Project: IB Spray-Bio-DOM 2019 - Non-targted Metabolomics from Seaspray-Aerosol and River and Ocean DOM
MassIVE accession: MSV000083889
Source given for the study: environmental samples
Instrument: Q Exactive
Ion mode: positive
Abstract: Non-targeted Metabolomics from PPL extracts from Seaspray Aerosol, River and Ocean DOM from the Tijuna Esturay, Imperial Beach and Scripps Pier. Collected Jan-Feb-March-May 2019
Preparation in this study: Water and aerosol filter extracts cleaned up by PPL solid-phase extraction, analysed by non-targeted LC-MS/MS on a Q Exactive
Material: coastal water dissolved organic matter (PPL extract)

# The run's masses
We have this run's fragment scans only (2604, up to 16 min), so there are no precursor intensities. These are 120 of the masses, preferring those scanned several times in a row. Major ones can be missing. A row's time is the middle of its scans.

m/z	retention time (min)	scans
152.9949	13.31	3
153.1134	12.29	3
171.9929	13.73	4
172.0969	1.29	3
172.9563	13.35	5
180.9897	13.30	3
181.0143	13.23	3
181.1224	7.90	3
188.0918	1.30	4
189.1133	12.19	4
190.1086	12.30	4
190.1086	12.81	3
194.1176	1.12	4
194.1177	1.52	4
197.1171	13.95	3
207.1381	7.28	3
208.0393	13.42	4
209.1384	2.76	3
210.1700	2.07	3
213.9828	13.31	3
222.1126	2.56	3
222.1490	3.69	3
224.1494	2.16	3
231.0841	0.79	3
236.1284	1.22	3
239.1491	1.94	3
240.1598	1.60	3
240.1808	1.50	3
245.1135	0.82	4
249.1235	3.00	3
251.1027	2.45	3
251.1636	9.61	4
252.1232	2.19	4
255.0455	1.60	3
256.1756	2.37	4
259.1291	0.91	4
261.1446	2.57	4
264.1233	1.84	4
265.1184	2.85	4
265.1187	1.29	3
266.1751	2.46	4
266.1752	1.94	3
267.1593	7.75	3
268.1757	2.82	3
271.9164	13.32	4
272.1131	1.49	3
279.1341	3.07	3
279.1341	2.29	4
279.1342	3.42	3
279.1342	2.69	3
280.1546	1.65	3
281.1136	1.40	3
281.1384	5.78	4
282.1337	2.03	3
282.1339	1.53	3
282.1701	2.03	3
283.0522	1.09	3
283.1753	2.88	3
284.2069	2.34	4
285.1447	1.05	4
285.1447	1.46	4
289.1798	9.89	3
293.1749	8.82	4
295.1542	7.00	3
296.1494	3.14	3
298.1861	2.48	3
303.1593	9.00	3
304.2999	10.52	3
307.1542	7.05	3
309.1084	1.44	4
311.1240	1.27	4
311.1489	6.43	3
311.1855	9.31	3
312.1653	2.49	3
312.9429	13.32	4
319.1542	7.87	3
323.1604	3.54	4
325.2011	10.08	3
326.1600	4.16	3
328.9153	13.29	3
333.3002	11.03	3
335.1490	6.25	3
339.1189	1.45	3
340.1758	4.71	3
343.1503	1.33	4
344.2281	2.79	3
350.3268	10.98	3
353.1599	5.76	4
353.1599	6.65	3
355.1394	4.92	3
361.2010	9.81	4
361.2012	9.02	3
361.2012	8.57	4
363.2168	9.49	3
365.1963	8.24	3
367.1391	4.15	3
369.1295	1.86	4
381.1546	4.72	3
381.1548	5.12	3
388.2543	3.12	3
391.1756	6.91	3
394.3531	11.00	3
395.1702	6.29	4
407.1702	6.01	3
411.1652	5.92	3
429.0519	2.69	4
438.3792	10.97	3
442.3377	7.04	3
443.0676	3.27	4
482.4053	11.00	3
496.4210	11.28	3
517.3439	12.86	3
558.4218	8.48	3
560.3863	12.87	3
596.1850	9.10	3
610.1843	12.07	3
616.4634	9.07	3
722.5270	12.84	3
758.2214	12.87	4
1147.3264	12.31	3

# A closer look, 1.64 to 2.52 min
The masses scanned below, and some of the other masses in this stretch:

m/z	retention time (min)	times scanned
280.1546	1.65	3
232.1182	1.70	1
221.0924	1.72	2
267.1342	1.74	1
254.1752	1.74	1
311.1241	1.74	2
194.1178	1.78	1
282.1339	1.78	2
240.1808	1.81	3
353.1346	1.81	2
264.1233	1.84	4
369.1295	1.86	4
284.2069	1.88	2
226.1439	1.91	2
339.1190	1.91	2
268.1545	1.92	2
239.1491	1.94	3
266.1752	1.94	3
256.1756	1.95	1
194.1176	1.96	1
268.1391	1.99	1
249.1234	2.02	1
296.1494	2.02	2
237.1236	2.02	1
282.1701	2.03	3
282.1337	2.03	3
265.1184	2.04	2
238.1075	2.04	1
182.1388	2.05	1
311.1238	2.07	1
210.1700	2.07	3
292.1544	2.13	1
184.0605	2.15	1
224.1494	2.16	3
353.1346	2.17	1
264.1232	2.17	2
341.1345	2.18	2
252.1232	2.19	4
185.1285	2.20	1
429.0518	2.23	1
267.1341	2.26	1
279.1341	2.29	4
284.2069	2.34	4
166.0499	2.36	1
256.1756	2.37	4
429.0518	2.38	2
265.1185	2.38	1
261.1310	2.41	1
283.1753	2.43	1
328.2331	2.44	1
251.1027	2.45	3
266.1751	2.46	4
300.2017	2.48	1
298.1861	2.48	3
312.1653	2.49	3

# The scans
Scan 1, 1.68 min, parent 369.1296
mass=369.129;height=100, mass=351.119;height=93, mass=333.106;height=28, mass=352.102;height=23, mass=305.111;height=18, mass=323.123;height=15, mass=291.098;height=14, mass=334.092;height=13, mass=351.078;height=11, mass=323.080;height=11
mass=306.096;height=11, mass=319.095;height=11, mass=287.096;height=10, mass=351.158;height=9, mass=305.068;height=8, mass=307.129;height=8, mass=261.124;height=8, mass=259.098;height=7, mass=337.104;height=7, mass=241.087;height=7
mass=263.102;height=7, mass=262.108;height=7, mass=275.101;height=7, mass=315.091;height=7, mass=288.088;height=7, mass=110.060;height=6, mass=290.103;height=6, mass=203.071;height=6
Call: The ion is C16H21N2O8+. A better scan would help confirm this.
Assigned peaks:
  110.060: C6H8NO+
  203.071: C12H11O3+
  241.087: C15H13O3+
  259.098: C15H15O4+
  261.124: C14H17N2O3+
  262.108: C14H16NO4+
  263.102: C13H15N2O4+
  290.103: C15H16NO5+ (loss of CH5NO3)
  291.098: C14H15N2O5+ (loss of C2H6O3)
  305.111: C12H19NO8+•
  307.129: C15H19N2O5+ (loss of CH2O3)
  323.123: C15H19N2O6+ (loss of CH2O2)
  334.092: C16H16NO7+ (loss of H2O + NH3)
  337.104: C15H17N2O7+ (loss of CH4O)
  351.119: C16H19N2O7+ (loss of H2O)
  352.102: C16H18NO8+ (loss of NH3)
  369.129: C16H21N2O8+ precursor

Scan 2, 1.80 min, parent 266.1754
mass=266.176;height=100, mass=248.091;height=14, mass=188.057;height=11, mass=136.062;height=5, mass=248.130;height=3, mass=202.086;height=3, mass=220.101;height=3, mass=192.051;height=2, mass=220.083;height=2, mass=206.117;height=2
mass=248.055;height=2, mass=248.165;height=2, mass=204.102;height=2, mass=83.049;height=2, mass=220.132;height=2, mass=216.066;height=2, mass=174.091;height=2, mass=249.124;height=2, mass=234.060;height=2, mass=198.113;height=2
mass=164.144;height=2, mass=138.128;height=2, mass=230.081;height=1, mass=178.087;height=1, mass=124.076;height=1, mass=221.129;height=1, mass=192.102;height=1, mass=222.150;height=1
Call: Ion formula probably C15H24NO3+.

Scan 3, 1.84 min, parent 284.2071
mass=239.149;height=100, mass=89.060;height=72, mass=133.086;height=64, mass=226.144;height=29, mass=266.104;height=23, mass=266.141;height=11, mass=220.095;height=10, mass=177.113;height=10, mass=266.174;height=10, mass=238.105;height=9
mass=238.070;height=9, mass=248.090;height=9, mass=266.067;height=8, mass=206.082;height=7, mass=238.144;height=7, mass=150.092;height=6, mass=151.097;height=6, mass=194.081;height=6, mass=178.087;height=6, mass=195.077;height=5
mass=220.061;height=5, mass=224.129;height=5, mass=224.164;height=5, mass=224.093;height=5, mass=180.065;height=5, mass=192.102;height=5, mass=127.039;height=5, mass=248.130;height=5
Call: Ion C12H30NO6+, likely [M+NH4]+ of C12H26O6; structure open. Class: Organooxygen compounds.
Assigned peaks:
  89.060: C4H9O2+
  127.039: C6H7O3+
  133.086: C6H13O3+
  150.092: C9H12NO+
  151.097: C6H15O4+
  239.149: C10H23O6+ (loss of C2H7N)
Ranked candidates for C12H26O6 [M+NH4]+:
  0.41 3,6,9,12,15-Pentaoxaheptadecan-1-ol, CCOCCOCCOCCOCCOCCO
  0.59 none of these

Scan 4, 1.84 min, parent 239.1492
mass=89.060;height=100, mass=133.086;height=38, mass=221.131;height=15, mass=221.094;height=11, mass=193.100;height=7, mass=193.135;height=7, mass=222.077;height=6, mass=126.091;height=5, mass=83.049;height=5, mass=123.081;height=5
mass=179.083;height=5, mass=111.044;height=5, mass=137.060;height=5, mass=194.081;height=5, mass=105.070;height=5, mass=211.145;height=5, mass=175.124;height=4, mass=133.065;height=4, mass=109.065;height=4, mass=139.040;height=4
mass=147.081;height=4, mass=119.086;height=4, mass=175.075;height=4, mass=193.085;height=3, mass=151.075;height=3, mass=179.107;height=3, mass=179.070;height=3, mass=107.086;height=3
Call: Tentative formulas, best first: C10H23O6+, score 0.32. Small ions: 133.086 C6H13O3+, 126.091 C7H12NO+, 89.060 C4H9O2+. Often a marker: 133.086 (polyethylene glycol unit), 89.060 (polyethylene glycol unit); isomers are possible.

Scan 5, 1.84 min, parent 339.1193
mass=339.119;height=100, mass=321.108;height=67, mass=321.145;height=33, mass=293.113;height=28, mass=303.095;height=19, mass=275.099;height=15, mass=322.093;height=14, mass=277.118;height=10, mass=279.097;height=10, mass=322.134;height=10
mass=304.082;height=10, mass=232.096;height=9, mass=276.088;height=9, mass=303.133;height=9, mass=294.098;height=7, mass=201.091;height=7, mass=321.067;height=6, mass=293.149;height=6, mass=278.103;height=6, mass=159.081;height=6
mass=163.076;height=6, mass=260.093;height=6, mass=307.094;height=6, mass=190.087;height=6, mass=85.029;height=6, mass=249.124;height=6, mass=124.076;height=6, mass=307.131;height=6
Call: Ion C15H19N2O7+, likely [M+H]+ of C15H18N2O7; structure open.
Assigned peaks:
  85.029: C4H5O2+
  124.076: C7H10NO+
  159.081: C11H11O+
  163.076: C10H11O2+
  190.087: C11H12NO2+
  201.091: C13H13O2+
  232.096: C13H14NO3+
  249.124: C13H17N2O3+ (loss of C2H2O4)
  276.088: C14H14NO5+ (loss of CH5NO2)
  277.118: C14H17N2O4+ (loss of CH2O3)
  278.103: C14H16NO5+ (loss of CH3NO2)
  279.097: C13H15N2O5+ (loss of C2H4O2)
  293.113: C14H17N2O5+ (loss of CH2O2)
  294.098: C14H16NO6+ (loss of CH3NO)
  304.082: C15H14NO6+ (loss of H2O + NH3)
  307.094: C14H15N2O6+ (loss of CH4O)
  321.108: C15H17N2O6+ (loss of H2O)
  322.093: C15H16NO7+ (loss of NH3)
  339.119: C15H19N2O7+ precursor

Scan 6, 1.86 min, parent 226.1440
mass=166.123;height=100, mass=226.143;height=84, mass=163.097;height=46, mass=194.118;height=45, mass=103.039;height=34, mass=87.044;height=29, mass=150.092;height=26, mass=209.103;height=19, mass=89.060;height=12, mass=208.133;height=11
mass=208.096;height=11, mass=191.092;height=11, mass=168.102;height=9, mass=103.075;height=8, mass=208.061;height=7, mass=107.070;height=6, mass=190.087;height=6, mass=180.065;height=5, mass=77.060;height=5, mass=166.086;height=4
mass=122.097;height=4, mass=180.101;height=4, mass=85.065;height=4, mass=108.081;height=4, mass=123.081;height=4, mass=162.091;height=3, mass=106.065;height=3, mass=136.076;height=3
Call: Ion C12H20NO3+, likely [M+H]+ of C12H19NO3; structure open.
Assigned peaks:
  77.060: C3H9O2+
  87.044: C4H7O2+
  103.039: C4H7O3+
  103.075: C5H11O2+
  107.070: C4H11O3+
  150.092: C9H12NO+ (loss of C3H8O2)
  166.086: C9H12NO2+ (loss of C3H8O)
  166.123: C10H16NO+ (loss of C2H4O2)
  168.102: C9H14NO2+ (loss of C3H6O)
  194.118: C11H16NO2+ (loss of CH4O)
  208.133: C12H18NO2+ (loss of H2O)
  226.143: C12H20NO3+ precursor

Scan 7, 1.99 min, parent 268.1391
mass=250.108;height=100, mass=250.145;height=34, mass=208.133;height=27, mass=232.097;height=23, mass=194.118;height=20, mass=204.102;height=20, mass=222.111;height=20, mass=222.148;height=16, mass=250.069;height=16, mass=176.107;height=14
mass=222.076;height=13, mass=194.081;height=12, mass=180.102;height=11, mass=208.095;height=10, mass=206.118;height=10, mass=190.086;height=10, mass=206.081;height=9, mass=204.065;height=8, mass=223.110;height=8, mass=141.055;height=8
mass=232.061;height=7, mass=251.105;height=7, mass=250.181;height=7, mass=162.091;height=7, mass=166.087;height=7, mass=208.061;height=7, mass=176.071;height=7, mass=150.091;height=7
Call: Ion formula probably C10H22NO7+. The call may need more than this one scan.

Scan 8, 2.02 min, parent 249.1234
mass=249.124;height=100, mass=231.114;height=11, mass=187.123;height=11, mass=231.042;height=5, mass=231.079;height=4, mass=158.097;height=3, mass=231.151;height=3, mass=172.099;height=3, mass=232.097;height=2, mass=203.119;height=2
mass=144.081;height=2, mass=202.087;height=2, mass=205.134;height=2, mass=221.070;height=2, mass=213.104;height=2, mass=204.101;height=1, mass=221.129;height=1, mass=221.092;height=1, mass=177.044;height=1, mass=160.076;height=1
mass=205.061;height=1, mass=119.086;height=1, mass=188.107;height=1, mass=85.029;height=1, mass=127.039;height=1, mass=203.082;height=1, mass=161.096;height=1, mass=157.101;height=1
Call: Ion C13H17N2O3+, likely [M+H]+ of C13H16N2O3; structure open.
Assigned peaks:
  85.029: C4H5O2+
  119.086: C9H11+
  127.039: C6H7O3+
  144.081: C10H10N+
  157.101: C12H13+ (loss of CH4N2O3)
  158.097: C11H12N+ (loss of C2H5NO3)
  160.076: C10H10NO+ (loss of C3H7NO2)
  161.096: C11H13O+ (loss of C2H4N2O2)
  172.099: C11H12N2+•
  187.123: C12H15N2+ (loss of CH2O3)
  188.107: C12H14NO+ (loss of CH3NO2)
  202.087: C12H12NO2+ (loss of CH5NO)
  203.082: C11H11N2O2+ (loss of C2H6O)
  203.119: C12H15N2O+ (loss of CH2O2)
  204.101: C12H14NO2+ (loss of CH3NO)
  205.061: C10H9N2O3+ (loss of C3H8)
  205.134: C12H17N2O+ (loss of CO2)
  221.092: C11H13N2O3+ (loss of C2H4)
  221.129: C12H17N2O2+ (loss of CO)
  231.114: C13H15N2O2+ (loss of H2O)
  232.097: C13H14NO3+ (loss of NH3)
  249.124: C13H17N2O3+ precursor

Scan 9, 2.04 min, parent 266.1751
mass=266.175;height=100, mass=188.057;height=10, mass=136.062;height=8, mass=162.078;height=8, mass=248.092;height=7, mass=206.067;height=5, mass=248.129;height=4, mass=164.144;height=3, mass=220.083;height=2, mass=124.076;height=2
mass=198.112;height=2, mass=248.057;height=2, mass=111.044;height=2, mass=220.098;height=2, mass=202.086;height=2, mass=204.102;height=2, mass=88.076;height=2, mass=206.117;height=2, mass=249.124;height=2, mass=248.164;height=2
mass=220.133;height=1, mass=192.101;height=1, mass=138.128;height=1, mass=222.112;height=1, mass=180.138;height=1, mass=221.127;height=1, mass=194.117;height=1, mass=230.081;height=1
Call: The ion is C15H24NO3+. A better scan would help confirm this.

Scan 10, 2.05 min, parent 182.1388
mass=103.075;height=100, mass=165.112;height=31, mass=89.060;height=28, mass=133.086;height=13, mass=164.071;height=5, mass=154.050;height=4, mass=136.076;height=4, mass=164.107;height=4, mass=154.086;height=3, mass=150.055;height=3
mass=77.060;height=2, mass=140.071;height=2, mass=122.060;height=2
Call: [M+NH4]+ of C7H16O4, probably Triethylene glycol monomethyl ether, COCCOCCOCCO. Class: Organooxygen compounds.
Assigned peaks:
  89.060: C4H9O2+
  103.075: C5H11O2+
  133.086: C6H13O3+
  165.112: C7H17O4+ (loss of NH3)
Ranked candidates for C7H16O4 [M+NH4]+:
  0.80 Triethylene glycol monomethyl ether, COCCOCCOCCO
  0.20 none of these

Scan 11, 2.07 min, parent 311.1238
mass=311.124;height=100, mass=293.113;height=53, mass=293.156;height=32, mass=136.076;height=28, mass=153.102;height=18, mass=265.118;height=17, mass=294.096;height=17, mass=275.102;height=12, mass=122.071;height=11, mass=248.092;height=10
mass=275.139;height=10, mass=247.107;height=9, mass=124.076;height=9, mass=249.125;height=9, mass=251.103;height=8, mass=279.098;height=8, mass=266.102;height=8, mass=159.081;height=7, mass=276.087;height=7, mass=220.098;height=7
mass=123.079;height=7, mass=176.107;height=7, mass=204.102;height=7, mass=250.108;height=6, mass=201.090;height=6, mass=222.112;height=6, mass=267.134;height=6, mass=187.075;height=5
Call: Ion C14H19N2O6+, likely [M+H]+ of C14H18N2O6; structure open.
Assigned peaks:
  124.076: C7H10NO+
  136.076: C8H10NO+
  153.102: C8H13N2O+
  159.081: C11H11O+
  176.107: C11H14NO+
  187.075: C12H11O2+
  204.102: C12H14NO2+
  220.098: C12H14NO3+ (loss of C2H5NO3)
  222.112: C12H16NO3+ (loss of C2H3NO3)
  248.092: C13H14NO4+ (loss of CH5NO2)
  250.108: C13H16NO4+ (loss of CH3NO2)
  251.103: C12H15N2O4+ (loss of C2H4O2)
  265.118: C13H17N2O4+ (loss of CH2O2)
  266.102: C13H16NO5+ (loss of CH3NO)
  267.134: C13H19N2O4+ (loss of CO2)
  275.102: C14H15N2O4+ (loss of 2 H2O)
  276.087: C14H14NO5+ (loss of H2O + NH3)
  279.098: C13H15N2O5+ (loss of CH4O)
  293.113: C14H17N2O5+ (loss of H2O)
  294.096: C14H16NO6+ (loss of NH3)
  311.124: C14H19N2O6+ precursor

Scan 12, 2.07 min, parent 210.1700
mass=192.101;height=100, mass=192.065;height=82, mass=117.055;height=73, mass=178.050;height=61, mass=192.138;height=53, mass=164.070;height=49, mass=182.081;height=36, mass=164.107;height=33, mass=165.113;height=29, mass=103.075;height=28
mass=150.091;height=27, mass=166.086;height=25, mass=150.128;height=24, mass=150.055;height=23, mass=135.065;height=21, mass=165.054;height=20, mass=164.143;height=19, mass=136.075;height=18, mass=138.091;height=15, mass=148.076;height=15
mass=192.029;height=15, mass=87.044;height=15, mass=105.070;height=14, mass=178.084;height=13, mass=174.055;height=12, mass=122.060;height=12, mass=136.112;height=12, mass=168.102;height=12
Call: The ion is C9H24NO4+. A better scan would help confirm this.

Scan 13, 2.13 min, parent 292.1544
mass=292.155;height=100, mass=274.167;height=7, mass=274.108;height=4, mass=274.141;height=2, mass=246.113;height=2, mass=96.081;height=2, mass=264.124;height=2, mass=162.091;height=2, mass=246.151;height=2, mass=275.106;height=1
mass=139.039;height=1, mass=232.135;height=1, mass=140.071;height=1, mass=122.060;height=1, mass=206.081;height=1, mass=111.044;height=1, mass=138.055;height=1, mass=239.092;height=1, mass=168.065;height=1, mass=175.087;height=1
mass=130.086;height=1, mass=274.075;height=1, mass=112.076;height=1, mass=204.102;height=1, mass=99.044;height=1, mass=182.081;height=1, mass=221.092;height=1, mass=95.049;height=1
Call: The ion is C16H22NO4+. A better scan would help confirm this.
Assigned peaks:
  95.049: C6H7O+
  96.081: C6H10N+
  99.044: C5H7O2+
  111.044: C6H7O2+
  112.076: C6H10NO+
  122.060: C7H8NO+
  130.086: C6H12NO2+
  138.055: C7H8NO2+
  139.039: C7H7O3+
  140.071: C7H10NO2+
  162.091: C10H12NO+
  168.065: C8H10NO3+
  182.081: C9H12NO3+
  204.102: C12H14NO2+ (loss of C4H8O2)
  206.081: C11H12NO3+ (loss of C5H10O)
  246.113: C14H16NO3+ (loss of C2H6O)
  264.124: C14H18NO4+ (loss of C2H4)
  292.155: C16H22NO4+ precursor
Ranked candidates for C16H21NO4 [M+H]+:
  0.26 4-cyano-4-(3,4-dimethoxyphenyl)-5-methylhexanoic acid, COc1ccc(C(C#N)(CCC(=O)O)C(C)C)cc1OC
  0.03 O=C1C=C2C(O)(CCCN3CCC4=CCC(O)CC423)CO1
  0.71 none of these

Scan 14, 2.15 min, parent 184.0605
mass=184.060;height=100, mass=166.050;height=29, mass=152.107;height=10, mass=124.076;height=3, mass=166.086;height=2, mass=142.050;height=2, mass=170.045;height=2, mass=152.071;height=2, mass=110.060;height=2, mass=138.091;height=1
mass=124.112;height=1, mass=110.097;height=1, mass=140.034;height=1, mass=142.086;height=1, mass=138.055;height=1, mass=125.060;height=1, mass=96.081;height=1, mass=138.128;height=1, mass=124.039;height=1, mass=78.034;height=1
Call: Ion C8H10NO4+, likely [M+H]+ of C8H9NO4; structure open.
Assigned peaks:
  110.060: C6H8NO+ (loss of C2H2O3)
  140.034: C6H6NO3+ (loss of C2H4O)
  142.050: C6H8NO3+ (loss of C2H2O)
  166.050: C8H8NO3+ (loss of H2O)
  170.045: C7H8NO4+ (loss of CH2)
  184.060: C8H10NO4+ precursor

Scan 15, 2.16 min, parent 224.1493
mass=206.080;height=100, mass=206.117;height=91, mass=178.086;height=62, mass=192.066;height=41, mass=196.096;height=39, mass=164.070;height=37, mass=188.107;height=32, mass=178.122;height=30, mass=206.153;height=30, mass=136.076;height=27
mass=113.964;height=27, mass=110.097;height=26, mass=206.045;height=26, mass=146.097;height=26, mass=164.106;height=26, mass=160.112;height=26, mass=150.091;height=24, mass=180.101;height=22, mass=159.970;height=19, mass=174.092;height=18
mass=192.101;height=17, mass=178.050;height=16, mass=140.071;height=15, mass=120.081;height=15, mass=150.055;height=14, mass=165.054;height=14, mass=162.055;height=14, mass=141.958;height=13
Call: Unknown.

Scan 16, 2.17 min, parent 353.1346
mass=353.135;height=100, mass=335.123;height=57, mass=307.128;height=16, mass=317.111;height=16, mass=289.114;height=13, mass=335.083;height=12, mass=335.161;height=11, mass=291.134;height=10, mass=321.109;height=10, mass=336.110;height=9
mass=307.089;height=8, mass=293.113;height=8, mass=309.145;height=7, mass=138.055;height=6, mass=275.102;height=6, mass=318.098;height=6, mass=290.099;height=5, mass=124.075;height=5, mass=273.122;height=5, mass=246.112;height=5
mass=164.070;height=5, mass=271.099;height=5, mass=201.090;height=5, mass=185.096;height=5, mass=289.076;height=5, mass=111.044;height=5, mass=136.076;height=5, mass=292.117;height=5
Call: Ion formula probably C16H21N2O7+.
Assigned peaks:
  111.044: C6H7O2+
  124.075: C7H10NO+
  136.076: C8H10NO+
  138.055: C7H8NO2+
  164.070: C9H10NO2+
  185.096: C13H13O+
  201.090: C13H13O2+
  246.112: C14H16NO3+
  291.134: C15H19N2O4+ (loss of CH2O3)
  292.117: C15H18NO5+ (loss of CH3NO2)
  293.113: C14H17N2O5+ (loss of C2H4O2)
  307.128: C15H19N2O5+ (loss of CH2O2)
  309.145: C15H21N2O5+ (loss of CO2)
  318.098: C16H16NO6+ (loss of H2O + NH3)
  321.109: C15H17N2O6+ (loss of CH4O)
  335.123: C16H19N2O6+ (loss of H2O)
  353.135: C16H21N2O7+ precursor

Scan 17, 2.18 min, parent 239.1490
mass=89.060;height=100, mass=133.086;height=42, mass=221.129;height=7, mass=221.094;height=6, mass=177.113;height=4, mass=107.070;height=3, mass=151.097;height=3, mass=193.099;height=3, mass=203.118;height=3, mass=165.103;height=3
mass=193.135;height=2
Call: [M+H]+ of C10H22O6, probably pentaethylene glycol, OCCOCCOCCOCCOCCO. Class: Organooxygen compounds.
Assigned peaks:
  89.060: C4H9O2+
  133.086: C6H13O3+
Ranked candidates for C10H22O6 [M+H]+:
  0.78 pentaethylene glycol, OCCOCCOCCOCCOCCO
  0.22 none of these

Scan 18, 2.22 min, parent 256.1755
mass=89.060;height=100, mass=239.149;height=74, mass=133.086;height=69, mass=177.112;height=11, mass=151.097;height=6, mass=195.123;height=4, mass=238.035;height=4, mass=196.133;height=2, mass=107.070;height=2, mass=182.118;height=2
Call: C10H22O6, seen as [M+NH4]+; assigned to pentaethylene glycol, OCCOCCOCCOCCOCCO. Class: Organooxygen compounds.
Assigned peaks:
  89.060: C4H9O2+
  133.086: C6H13O3+
  151.097: C6H15O4+
  177.112: C8H17O4+
  195.123: C8H19O5+ (loss of C2H7NO)
  239.149: C10H23O6+ (loss of NH3)
Ranked candidates for C10H22O6 [M+NH4]+:
  0.91 pentaethylene glycol, OCCOCCOCCOCCOCCO
  0.09 none of these

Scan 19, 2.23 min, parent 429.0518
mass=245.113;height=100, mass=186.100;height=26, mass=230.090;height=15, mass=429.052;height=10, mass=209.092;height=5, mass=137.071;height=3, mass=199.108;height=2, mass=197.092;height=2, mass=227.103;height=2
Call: Tentative formulas, best first: C17H18ClN2O7S+, score 0.48.

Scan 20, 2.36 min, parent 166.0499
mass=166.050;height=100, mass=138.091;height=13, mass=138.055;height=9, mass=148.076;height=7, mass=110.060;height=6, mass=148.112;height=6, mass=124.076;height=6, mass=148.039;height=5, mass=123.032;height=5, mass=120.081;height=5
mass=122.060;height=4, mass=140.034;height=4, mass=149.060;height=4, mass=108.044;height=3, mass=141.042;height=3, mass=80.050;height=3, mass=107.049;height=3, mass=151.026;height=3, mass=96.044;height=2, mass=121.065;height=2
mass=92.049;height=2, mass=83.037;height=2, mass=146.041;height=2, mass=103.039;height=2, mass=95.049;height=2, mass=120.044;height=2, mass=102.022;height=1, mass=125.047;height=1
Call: Ion formula probably C8H8NO3+.
Assigned peaks:
  80.050: C5H6N+ (loss of C3H2O3)
  92.049: C6H6N+ (loss of C2H2O3)
  95.049: C6H7O+ (loss of C2HNO2)
  96.044: C5H6NO+ (loss of C3H2O2)
  107.049: C7H7O+ (loss of CHNO2)
  108.044: C6H6NO+ (loss of C2H2O2)
  110.060: C6H8NO+ (loss of C2O2)
  120.044: C7H6NO+ (loss of CH2O2)
  122.060: C7H8NO+ (loss of CO2)
  123.032: C6H5NO2+•
  125.047: C6H7NO2+•
  138.055: C7H8NO2+ (loss of CO)
  140.034: C6H6NO3+ (loss of C2H2)
  141.042: C6H7NO3+•
  148.039: C8H6NO2+ (loss of H2O)
  151.026: C7H5NO3+•
  166.050: C8H8NO3+ precursor

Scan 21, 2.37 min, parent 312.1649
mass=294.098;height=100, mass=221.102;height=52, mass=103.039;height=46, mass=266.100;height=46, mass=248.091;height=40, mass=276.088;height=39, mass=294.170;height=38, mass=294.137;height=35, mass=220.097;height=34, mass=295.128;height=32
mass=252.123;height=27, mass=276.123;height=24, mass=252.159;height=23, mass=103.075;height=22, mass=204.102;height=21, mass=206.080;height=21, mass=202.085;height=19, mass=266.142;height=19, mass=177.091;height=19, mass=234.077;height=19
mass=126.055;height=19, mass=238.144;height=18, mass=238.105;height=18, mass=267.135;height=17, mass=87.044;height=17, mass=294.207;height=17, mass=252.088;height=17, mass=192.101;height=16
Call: Ion formula probably C12H26NO8+. A better scan would help confirm this.

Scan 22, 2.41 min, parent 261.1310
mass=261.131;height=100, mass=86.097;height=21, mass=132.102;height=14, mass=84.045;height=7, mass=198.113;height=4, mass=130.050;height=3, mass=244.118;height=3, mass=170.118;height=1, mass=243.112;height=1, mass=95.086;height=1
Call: Elutes with scan 18, and the two masses fit one molecule, C10H22O6, as [M+NH4]+ there and [M+Na]+ here. Going by this scan only: Small ions: 170.118 C9H16NO2+, 132.102 C6H14NO2+, 86.097 C5H12N+, 84.045 C4H6NO+. Often a marker: 86.097 (leucine or isoleucine immonium), 84.045 (glutamate or glutamine fragment); isomers are possible.

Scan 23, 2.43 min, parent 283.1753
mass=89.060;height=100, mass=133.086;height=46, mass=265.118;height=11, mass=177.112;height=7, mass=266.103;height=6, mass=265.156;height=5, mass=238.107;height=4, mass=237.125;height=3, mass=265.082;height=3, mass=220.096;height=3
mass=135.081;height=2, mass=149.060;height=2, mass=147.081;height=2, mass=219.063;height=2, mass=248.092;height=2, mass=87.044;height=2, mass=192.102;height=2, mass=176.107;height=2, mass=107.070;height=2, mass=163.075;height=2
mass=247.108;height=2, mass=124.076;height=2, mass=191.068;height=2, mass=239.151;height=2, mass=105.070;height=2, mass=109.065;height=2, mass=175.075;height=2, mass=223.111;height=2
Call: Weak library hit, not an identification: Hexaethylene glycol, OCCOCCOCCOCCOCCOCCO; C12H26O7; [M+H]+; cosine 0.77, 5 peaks. Tentative formulas, best first: C12H27O7+, score 0.63. If right, neutral C12H26O7, [M+H]+. Under C12H27O7+: assigned ions: 177.112 C8H17O4+, 133.086 C6H13O3+, 89.060 C4H9O2+.

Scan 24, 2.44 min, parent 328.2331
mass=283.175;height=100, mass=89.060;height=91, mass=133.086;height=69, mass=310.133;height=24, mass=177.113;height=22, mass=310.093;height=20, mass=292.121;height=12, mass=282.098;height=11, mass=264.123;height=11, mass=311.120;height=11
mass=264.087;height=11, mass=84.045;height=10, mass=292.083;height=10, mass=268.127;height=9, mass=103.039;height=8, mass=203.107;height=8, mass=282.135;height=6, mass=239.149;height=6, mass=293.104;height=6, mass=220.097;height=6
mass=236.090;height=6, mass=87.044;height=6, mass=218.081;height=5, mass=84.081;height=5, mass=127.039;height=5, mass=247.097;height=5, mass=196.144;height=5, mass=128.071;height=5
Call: Ion formula probably C14H34NO7+.
Assigned peaks:
  87.044: C4H7O2+
  89.060: C4H9O2+
  103.039: C4H7O3+
  127.039: C6H7O3+
  133.086: C6H13O3+
  177.113: C8H17O4+
  239.149: C10H23O6+ (loss of C4H11NO)
  283.175: C12H27O7+ (loss of C2H7N)
Ranked candidates for C14H30O7 [M+NH4]+:
  0.15 CCOCCOCCOCCOCCOCCOCCO
  0.04 CCC(O)COCCOCCOCCOCCOCCO
  0.81 none of these

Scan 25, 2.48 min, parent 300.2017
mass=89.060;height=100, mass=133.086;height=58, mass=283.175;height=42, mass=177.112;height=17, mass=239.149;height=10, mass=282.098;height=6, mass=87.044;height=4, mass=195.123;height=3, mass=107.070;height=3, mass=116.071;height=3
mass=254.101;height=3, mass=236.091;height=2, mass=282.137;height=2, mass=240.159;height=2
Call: [M+NH4]+ of C12H26O7, probably Hexaethylene glycol, OCCOCCOCCOCCOCCOCCO. Class: Organooxygen compounds.
Assigned peaks:
  89.060: C4H9O2+
  133.086: C6H13O3+
  239.149: C10H23O6+ (loss of C2H7NO)
  283.175: C12H27O7+ (loss of NH3)
Ranked candidates for C12H26O7 [M+NH4]+:
  0.77 Hexaethylene glycol, OCCOCCOCCOCCOCCOCCO
  0.23 none of these

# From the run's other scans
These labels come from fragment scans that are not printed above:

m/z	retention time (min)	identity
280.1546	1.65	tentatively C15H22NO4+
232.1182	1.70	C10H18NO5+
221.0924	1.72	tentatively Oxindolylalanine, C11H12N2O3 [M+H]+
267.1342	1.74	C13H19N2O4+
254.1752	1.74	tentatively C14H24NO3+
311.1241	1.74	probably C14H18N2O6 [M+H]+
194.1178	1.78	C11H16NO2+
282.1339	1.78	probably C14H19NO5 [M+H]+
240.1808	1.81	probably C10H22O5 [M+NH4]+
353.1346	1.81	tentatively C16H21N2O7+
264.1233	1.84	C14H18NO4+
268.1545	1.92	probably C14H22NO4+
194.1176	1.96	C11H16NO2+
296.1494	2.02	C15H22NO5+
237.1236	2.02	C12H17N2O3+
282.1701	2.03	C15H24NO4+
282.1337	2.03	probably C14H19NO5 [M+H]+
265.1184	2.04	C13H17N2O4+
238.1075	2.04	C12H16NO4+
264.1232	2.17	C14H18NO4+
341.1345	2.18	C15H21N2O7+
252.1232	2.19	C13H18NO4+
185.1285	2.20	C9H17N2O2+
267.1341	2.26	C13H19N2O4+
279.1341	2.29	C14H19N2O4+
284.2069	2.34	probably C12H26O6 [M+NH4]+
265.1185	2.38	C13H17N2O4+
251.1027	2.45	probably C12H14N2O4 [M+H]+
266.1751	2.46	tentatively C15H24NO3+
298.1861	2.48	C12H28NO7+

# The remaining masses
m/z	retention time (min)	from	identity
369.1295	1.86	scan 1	probably C16H21N2O8+
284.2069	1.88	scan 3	probably C12H26O6 [M+NH4]+
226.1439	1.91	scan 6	probably C12H19NO3 [M+H]+
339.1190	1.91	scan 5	probably C15H18N2O7 [M+H]+
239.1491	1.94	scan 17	likely pentaethylene glycol, C10H22O6 [M+H]+, usually a lab contaminant
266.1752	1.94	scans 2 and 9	tentatively C15H24NO3+
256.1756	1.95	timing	probably [M+NH4]+ of the molecule that gives 239.1491 (likely pentaethylene glycol), usually a lab contaminant
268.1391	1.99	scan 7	tentatively C10H22NO7+
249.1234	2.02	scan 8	probably C13H16N2O3 [M+H]+
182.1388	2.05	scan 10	likely Triethylene glycol monomethyl ether, C7H16O4 [M+NH4]+, usually a lab contaminant
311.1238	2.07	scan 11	probably C14H18N2O6 [M+H]+
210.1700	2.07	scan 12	probably C9H24NO4+
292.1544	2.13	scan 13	probably C16H22NO4+
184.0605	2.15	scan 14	probably C8H9NO4 [M+H]+
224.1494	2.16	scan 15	no label
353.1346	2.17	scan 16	tentatively C16H21N2O7+
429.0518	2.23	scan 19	no label
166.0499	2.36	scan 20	tentatively C8H8NO3+
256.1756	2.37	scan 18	pentaethylene glycol, C10H22O6 [M+NH4]+, usually a lab contaminant
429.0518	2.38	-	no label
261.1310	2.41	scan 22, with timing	probably [M+Na]+ of the molecule that gives 256.1756 (pentaethylene glycol), usually a lab contaminant
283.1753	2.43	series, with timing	probably [M+H]+ of the molecule that gives 300.2017 (likely Hexaethylene glycol), usually a lab contaminant
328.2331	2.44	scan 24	tentatively C14H34NO7+
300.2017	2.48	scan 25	likely Hexaethylene glycol, C12H26O7 [M+NH4]+, usually a lab contaminant
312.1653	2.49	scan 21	tentatively C12H26NO8+

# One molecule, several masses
- At 1.94 min, 2 masses probably come from one molecule, likely pentaethylene glycol (C10H22O6), usually a lab contaminant: 239.1491 [M+H]+ and 256.1756 [M+NH4]+.
- At 2.37 min, 2 masses probably come from one molecule, pentaethylene glycol (C10H22O6), usually a lab contaminant: 256.1756 [M+NH4]+ and 261.1310 [M+Na]+.
- At 2.48 min, 2 masses probably come from one molecule, likely Hexaethylene glycol (C12H26O7), usually a lab contaminant: 300.2017 [M+NH4]+ and 283.1753 [M+H]+.